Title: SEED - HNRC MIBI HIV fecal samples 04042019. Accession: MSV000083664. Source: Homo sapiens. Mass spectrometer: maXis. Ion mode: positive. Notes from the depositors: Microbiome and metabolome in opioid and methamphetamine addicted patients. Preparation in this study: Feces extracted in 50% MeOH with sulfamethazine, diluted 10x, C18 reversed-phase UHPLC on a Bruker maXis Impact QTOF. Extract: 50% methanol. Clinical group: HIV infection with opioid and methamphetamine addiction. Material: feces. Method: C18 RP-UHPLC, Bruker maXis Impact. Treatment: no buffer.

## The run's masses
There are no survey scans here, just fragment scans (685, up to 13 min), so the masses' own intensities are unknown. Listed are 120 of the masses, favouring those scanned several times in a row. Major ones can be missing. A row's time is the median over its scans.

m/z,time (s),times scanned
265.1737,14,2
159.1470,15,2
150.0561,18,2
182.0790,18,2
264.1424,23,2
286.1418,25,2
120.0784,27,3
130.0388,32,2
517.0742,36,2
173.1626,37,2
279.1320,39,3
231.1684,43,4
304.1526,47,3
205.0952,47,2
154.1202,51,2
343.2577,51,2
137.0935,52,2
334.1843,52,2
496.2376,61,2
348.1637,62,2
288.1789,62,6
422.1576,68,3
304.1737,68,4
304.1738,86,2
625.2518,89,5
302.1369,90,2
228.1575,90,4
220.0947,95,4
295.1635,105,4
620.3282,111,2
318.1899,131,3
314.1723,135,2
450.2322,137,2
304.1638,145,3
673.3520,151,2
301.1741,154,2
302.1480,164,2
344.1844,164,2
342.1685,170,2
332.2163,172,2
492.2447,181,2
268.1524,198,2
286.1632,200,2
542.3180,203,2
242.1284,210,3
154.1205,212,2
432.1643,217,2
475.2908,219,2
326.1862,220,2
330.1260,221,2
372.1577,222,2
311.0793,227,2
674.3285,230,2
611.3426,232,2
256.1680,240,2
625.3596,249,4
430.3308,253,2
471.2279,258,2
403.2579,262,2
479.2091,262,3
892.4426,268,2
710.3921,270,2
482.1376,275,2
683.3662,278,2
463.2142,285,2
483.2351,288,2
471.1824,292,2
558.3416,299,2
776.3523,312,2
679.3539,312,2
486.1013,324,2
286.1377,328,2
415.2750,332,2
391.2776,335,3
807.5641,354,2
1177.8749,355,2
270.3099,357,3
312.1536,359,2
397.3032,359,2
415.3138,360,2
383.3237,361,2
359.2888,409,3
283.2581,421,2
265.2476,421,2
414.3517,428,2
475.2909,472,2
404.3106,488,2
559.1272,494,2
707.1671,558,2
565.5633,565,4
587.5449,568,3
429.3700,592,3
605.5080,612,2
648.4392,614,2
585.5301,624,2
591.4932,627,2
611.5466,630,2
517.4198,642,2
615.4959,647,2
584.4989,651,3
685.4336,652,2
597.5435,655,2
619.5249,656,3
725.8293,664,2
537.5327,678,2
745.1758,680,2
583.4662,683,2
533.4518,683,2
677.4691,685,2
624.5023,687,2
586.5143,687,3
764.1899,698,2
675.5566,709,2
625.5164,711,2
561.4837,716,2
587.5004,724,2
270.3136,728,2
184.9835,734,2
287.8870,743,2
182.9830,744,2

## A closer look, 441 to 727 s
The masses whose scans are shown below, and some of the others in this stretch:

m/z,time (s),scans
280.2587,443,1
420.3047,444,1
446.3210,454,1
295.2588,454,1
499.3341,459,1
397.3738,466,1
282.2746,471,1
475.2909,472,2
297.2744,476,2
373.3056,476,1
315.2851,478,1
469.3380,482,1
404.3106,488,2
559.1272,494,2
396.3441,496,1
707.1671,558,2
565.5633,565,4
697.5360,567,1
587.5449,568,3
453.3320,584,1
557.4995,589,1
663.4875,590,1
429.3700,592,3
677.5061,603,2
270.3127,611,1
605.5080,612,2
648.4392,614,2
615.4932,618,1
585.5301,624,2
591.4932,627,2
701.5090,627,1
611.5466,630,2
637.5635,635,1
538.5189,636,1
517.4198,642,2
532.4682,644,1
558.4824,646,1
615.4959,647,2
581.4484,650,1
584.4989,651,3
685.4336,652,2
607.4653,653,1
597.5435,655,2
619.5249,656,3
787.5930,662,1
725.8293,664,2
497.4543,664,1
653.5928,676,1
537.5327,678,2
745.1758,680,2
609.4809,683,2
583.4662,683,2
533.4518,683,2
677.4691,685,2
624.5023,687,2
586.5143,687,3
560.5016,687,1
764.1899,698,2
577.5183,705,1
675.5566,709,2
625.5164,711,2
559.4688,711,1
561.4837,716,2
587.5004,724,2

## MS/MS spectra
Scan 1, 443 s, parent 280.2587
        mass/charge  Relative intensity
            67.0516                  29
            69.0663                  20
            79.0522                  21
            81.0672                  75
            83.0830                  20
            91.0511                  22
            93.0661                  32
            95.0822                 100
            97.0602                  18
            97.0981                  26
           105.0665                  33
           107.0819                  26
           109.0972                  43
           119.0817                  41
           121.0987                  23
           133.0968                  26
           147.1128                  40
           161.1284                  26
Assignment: Tentative composition C18H34NO+. This scan alone may not settle the call. Some main peaks are unassigned, so the spectrum may be mixed.

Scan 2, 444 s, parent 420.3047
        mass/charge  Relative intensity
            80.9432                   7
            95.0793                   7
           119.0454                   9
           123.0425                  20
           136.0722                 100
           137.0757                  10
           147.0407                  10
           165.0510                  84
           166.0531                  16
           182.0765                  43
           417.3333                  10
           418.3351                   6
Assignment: Tentative composition C25H42NO4+. This scan alone may not settle the call. Some main peaks are unassigned, so the spectrum may be mixed.

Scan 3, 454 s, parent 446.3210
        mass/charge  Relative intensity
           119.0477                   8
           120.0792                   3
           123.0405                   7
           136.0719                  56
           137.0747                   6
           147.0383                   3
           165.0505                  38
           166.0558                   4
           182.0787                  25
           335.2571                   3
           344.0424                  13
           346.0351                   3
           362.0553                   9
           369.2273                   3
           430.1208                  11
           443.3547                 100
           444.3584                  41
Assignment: Tentative composition C27H44NO4+. Some main peaks are unassigned, so the spectrum may be mixed.

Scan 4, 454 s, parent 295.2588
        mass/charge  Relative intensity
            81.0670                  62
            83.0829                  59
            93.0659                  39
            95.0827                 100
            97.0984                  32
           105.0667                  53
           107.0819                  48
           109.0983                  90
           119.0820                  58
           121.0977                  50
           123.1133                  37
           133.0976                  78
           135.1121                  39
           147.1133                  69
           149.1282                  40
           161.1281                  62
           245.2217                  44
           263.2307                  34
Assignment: Composition C19H35O2+; not identified further. This scan alone may not settle the call. Some main peaks are unassigned, so the spectrum may be mixed.

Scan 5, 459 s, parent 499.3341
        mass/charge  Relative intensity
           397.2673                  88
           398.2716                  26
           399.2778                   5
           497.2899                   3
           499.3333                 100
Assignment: C29H48NaO5+; most likely C29H48O5 as [M+Na]+. No structure assigned. Likely class: Steroids and steroid derivatives.

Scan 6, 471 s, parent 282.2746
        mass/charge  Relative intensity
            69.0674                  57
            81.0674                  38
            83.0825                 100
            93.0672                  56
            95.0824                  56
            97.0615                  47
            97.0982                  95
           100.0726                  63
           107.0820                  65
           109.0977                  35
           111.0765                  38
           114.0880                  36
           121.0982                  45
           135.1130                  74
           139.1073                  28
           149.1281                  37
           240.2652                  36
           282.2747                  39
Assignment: Tentative composition C18H36NO+. This scan alone may not settle the call. Some main peaks are unassigned, so the spectrum may be mixed.

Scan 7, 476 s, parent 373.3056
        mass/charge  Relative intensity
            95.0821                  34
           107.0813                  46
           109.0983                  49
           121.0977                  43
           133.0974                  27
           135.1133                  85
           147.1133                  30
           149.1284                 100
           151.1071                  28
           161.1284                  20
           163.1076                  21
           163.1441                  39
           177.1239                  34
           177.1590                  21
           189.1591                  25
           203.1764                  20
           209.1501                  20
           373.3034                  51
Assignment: Tentative composition C25H41O2+. The call may need more than this one scan. Some main peaks are unassigned, so the spectrum may be mixed.

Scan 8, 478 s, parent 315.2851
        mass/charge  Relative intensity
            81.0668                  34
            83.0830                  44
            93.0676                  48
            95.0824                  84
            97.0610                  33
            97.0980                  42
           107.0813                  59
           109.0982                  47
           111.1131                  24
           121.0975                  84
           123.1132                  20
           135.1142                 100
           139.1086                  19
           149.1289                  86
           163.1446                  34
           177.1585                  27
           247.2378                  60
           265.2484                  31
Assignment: Unassigned.

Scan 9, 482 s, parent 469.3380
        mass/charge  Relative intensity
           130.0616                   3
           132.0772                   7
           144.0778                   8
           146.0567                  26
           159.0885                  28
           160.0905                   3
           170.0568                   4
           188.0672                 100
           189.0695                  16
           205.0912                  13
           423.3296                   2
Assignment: Composition C29H45N2O3+; not identified further. Likely class: Carboxylic acids and derivatives.
Fragment ions: 188.0672 C11H10NO2+; 170.0568 C11H8NO+; 144.0778 C10H10N+

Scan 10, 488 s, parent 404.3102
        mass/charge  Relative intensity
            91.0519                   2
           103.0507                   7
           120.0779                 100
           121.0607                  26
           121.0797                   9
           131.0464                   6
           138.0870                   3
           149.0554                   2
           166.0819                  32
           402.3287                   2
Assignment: Composition C25H42NO3+; not identified further.
Fragment ions: 131.0464 C9H7O+

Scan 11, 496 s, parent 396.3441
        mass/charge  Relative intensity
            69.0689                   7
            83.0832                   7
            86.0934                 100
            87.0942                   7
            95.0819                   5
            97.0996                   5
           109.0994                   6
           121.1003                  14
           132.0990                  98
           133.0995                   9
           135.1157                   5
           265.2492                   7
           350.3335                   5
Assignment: Composition C24H46NO3+; not identified further. This scan alone may not settle the call. Some main peaks are unassigned, so the spectrum may be mixed.

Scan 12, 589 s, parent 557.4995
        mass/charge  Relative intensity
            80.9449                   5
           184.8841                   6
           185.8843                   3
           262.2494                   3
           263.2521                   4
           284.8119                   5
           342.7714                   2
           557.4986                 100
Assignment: Composition C34H66N2NaO2+; not identified further. This ion alone may not settle the call.

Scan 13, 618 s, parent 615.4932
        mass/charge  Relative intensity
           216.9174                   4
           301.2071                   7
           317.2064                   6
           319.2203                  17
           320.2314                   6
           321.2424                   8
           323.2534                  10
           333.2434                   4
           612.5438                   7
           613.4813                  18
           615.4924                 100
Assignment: Tentative composition C37H68NaO5+.
Chance of each structure for C37H68O5 [M+Na]+: CCCCCCC(O)CC=CCCCCCCCC(=O)OC(CC=CCCCCCCCC(=O)OC)CCCCCC 0.07; 12-[(Z)-12-methoxyoctadec-9-enoyl]oxyoctadec-9-enoic acid, CCCCCCC(CC=CCCCCCCCC(=O)OC(CC=CCCCCCCCC(=O)O)CCCCCC)OC 0.03; other 0.90
Fragment ions: 615.4924 C37H68NaO5+ (precursor); 333.2434 C21H33O3+; 321.2424 C20H33O3+; 319.2203 C18H32NaO3+

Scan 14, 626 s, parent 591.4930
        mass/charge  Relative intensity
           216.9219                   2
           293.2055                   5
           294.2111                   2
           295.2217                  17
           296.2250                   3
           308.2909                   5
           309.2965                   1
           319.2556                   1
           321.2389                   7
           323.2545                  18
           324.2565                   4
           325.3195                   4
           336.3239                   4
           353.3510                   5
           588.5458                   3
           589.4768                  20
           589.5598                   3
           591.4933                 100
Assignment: Composition C35H68NaO5+; not identified further. This scan alone may not settle the call.

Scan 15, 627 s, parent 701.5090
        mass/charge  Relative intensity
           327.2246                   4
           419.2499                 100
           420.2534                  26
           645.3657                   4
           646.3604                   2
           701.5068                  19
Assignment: Tentative composition C44H70NaO5+. This ion alone may not settle the call.
Fragment ions: 701.5068 C44H70NaO5+ (precursor); 327.2246 C20H32NaO2+

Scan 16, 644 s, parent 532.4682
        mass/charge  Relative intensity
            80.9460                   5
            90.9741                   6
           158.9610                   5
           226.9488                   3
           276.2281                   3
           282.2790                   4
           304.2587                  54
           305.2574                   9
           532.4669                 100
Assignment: Tentative composition C32H63NNaO3+. Likely class: Fatty Acyls. This ion alone may not settle the call.
Fragment ions: 532.4669 C32H63NNaO3+ (precursor); 304.2587 C18H35NNaO+; 282.2790 C18H36NO+

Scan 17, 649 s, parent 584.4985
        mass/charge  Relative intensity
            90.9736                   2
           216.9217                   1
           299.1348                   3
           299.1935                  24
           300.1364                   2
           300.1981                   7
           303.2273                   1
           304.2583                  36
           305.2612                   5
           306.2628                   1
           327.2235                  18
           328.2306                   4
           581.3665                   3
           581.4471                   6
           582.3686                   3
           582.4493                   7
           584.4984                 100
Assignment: Tentative composition C36H67NNaO3+. This ion alone may not settle the call.
Fragment ions: 584.4984 C36H67NNaO3+ (precursor); 327.2235 C20H32NaO2+; 299.1935 C18H28NaO2+

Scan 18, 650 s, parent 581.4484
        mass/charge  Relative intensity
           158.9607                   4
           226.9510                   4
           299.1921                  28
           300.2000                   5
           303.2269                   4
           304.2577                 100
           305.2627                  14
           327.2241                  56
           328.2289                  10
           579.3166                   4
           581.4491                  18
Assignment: Tentative composition C36H62NaO4+. This scan alone may not settle the call.
Chance of each structure for C36H62O4 [M+Na]+: CCCCCC=CCC=CCC=CCC=CCCCC(=O)OC(CCCCCCCCCCCCC)CC(=O)O 0.05; CCCCCC=CCC=CCC=CCC=CCCCC(=O)OC(CCCCCCCCCCCCCC)C(=O)O 0.05; CCCCCC=CCC=CCC=CCC=CCCCC(=O)OC(CCCCCCCC)CCCCCCC(=O)O 0.04; CCCCCC=CCC=CCC=CCC=CCCCC(=O)OC(CCCCCCCCC)CCCCCC(=O)O 0.03; CCCCCC=CCC=CCC=CCC=CCCCC(=O)OC(CCCCC)CCCCCCCCCC(=O)O 0.03; other 0.80
Fragment ions: 581.4491 C36H62NaO4+ (precursor); 327.2241 C20H32NaO2+

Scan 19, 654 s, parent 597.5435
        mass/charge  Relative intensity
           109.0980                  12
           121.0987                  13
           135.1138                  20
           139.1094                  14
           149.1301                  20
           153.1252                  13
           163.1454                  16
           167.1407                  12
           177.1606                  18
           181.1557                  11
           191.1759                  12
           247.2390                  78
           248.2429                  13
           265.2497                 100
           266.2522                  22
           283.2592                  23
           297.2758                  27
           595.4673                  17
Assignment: C37H73O5+; most likely C37H72O5 as [M+H]+. No structure assigned. Likely class: Fatty Acyls.
Chance of each structure for C37H72O5 [M+H]+: (18-methoxy-18-oxooctadecan-7-yl) 12-hydroxyoctadecanoate, CCCCCCC(O)CCCCCCCCCCC(=O)OC(CCCCCC)CCCCCCCCCCC(=O)OC 0.26; other 0.74
Fragment ions: 297.2758 C19H37O2+; 283.2592 C18H35O2+; 265.2497 C18H33O+; 247.2390 C18H31+; 191.1759 C14H23+; 181.1557 C12H21O+; 177.1606 C13H21+; 167.1407 C11H19O+; 163.1454 C12H19+; 153.1252 C10H17O+; 149.1301 C11H17+; 139.1094 C9H15O+; 121.0987 C9H13+

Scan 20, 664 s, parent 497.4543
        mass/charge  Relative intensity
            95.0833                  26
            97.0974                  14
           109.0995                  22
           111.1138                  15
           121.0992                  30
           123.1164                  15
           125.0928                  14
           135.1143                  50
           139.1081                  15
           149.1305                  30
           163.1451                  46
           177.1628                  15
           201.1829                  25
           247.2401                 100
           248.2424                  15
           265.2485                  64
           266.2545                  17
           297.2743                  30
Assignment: Composition C31H61O4+; not identified further. Likely class: Fatty Acyls.
Fragment ions: 297.2743 C19H37O2+; 265.2485 C18H33O+; 247.2401 C18H31+; 201.1829 C12H25O2+; 177.1628 C13H21+; 163.1451 C12H19+; 149.1305 C11H17+; 135.1143 C10H15+; 123.1164 C9H15+; 121.0992 C9H13+; 109.0995 C8H13+; 95.0833 C7H11+

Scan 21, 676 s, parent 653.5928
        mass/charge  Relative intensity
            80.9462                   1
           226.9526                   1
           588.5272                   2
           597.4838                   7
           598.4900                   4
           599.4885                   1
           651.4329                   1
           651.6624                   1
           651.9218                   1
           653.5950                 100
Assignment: Composition C41H78N2NaO2+; not identified further. This ion alone may not settle the call.

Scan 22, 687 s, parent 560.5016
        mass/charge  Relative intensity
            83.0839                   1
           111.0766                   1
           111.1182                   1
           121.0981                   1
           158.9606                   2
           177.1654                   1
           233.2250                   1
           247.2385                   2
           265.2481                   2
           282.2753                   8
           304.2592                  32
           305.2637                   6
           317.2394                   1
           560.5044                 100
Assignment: C36H66NO3+; most likely C36H65NO3 as [M+H]+. No structure assigned.
Chance of each structure for C36H65NO3 [M+H]+: CCC=CCC=CCC=CCCCCCCCC(=O)NCCOC(=O)CCCCCCCCCCCCCCC (in silico) 0.14; CCC=CCC=CCC=CCCCCCCCC(=O)OCCNC(=O)CCCCCCCCCCCCCCC (in silico) 0.07; other 0.79
Fragment ions: 560.5044 C36H66NO3+ (precursor); 304.2592 C20H34NO+; 282.2753 C18H36NO+; 265.2481 C18H33O+; 247.2385 C18H31+

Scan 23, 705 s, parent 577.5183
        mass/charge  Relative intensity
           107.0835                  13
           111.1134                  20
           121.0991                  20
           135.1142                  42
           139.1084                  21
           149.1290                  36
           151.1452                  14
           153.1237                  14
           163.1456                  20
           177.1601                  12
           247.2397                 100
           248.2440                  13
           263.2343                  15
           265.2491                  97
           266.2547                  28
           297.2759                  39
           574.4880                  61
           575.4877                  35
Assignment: Composition C37H69O4+; not identified further.
Fragment ions: 297.2759 C19H37O2+; 265.2491 C18H33O+; 263.2343 C18H31O+; 247.2397 C18H31+; 163.1456 C12H19+; 151.1452 C11H19+; 135.1142 C10H15+; 121.0991 C9H13+; 107.0835 C8H11+

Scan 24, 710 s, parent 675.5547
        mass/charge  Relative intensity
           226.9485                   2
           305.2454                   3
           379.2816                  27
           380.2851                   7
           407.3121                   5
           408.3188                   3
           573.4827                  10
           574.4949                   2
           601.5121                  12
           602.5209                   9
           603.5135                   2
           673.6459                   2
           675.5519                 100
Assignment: Formula candidates: C42H75O6+ 0.20.

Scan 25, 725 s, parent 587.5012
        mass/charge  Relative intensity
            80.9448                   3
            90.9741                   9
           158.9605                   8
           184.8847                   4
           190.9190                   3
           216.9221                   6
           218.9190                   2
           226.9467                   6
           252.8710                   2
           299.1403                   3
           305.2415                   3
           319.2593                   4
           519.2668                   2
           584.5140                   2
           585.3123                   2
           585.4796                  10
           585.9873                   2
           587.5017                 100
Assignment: Tentative composition C36H68NaO4+. This scan alone may not settle the call.

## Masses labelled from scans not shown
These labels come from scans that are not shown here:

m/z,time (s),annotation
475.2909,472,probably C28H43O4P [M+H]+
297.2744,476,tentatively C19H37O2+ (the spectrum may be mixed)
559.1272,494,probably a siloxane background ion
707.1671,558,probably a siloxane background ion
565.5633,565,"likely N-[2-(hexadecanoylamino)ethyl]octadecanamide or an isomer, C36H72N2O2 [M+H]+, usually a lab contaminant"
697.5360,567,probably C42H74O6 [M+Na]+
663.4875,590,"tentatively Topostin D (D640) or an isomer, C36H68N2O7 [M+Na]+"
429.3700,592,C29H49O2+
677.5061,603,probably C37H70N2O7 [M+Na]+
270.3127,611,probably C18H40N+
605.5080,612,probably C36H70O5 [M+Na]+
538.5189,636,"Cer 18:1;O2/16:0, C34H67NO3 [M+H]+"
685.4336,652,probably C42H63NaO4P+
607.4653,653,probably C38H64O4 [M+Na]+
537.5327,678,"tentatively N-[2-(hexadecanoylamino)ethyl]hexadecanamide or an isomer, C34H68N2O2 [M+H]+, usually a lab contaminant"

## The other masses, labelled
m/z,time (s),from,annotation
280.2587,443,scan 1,tentatively C18H34NO+ (the spectrum may be mixed)
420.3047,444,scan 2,tentatively C25H42NO4+ (the spectrum may be mixed)
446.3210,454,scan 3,tentatively C27H44NO4+ (the spectrum may be mixed)
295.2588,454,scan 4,probably C19H35O2+ (the spectrum may be mixed)
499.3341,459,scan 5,probably C29H48O5 [M+Na]+
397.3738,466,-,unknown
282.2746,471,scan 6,tentatively C18H36NO+ (the spectrum may be mixed)
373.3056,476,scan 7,tentatively C25H41O2+ (the spectrum may be mixed)
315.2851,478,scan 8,unknown
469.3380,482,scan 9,C29H45N2O3+
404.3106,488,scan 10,C25H42NO3+
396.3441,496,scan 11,probably C24H46NO3+ (the spectrum may be mixed)
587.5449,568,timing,"probably [M+Na]+ of the molecule that gives 565.5633 (likely N-[2-(hexadecanoylamino)ethyl]octadecanamide or an isomer), usually a lab contaminant"
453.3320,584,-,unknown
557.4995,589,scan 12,probably C34H66N2NaO2+
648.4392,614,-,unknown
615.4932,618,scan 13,tentatively C37H68NaO5+
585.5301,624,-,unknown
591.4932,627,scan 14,probably C35H68NaO5+
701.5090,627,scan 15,tentatively C44H70NaO5+
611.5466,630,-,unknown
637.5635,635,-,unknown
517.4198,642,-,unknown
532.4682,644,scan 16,tentatively C32H63NNaO3+
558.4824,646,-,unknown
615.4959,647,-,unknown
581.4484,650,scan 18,tentatively C36H62NaO4+
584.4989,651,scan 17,tentatively C36H67NNaO3+
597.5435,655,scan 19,probably C37H72O5 [M+H]+
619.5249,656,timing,probably [M+Na]+ of the molecule that gives 597.5435 (C37H72O5)
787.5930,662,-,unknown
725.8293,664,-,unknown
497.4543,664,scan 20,C31H61O4+
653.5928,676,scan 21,probably C41H78N2NaO2+
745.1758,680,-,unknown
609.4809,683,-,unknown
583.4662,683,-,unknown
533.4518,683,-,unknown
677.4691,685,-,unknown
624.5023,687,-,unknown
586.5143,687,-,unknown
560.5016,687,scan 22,probably C36H65NO3 [M+H]+
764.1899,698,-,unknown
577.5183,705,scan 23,C37H69O4+
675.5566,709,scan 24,unknown
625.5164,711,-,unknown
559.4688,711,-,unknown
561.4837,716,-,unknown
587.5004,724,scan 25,tentatively C36H68NaO4+

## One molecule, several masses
- At 565 s, 2 masses probably come from one molecule, likely N-[2-(hexadecanoylamino)ethyl]octadecanamide or an isomer (C36H72N2O2), usually a lab contaminant: 565.5633 [M+H]+ and 587.5449 [M+Na]+.
- At 655 s, 2 masses probably come from one molecule, C37H72O5: 597.5435 [M+H]+ and 619.5249 [M+Na]+.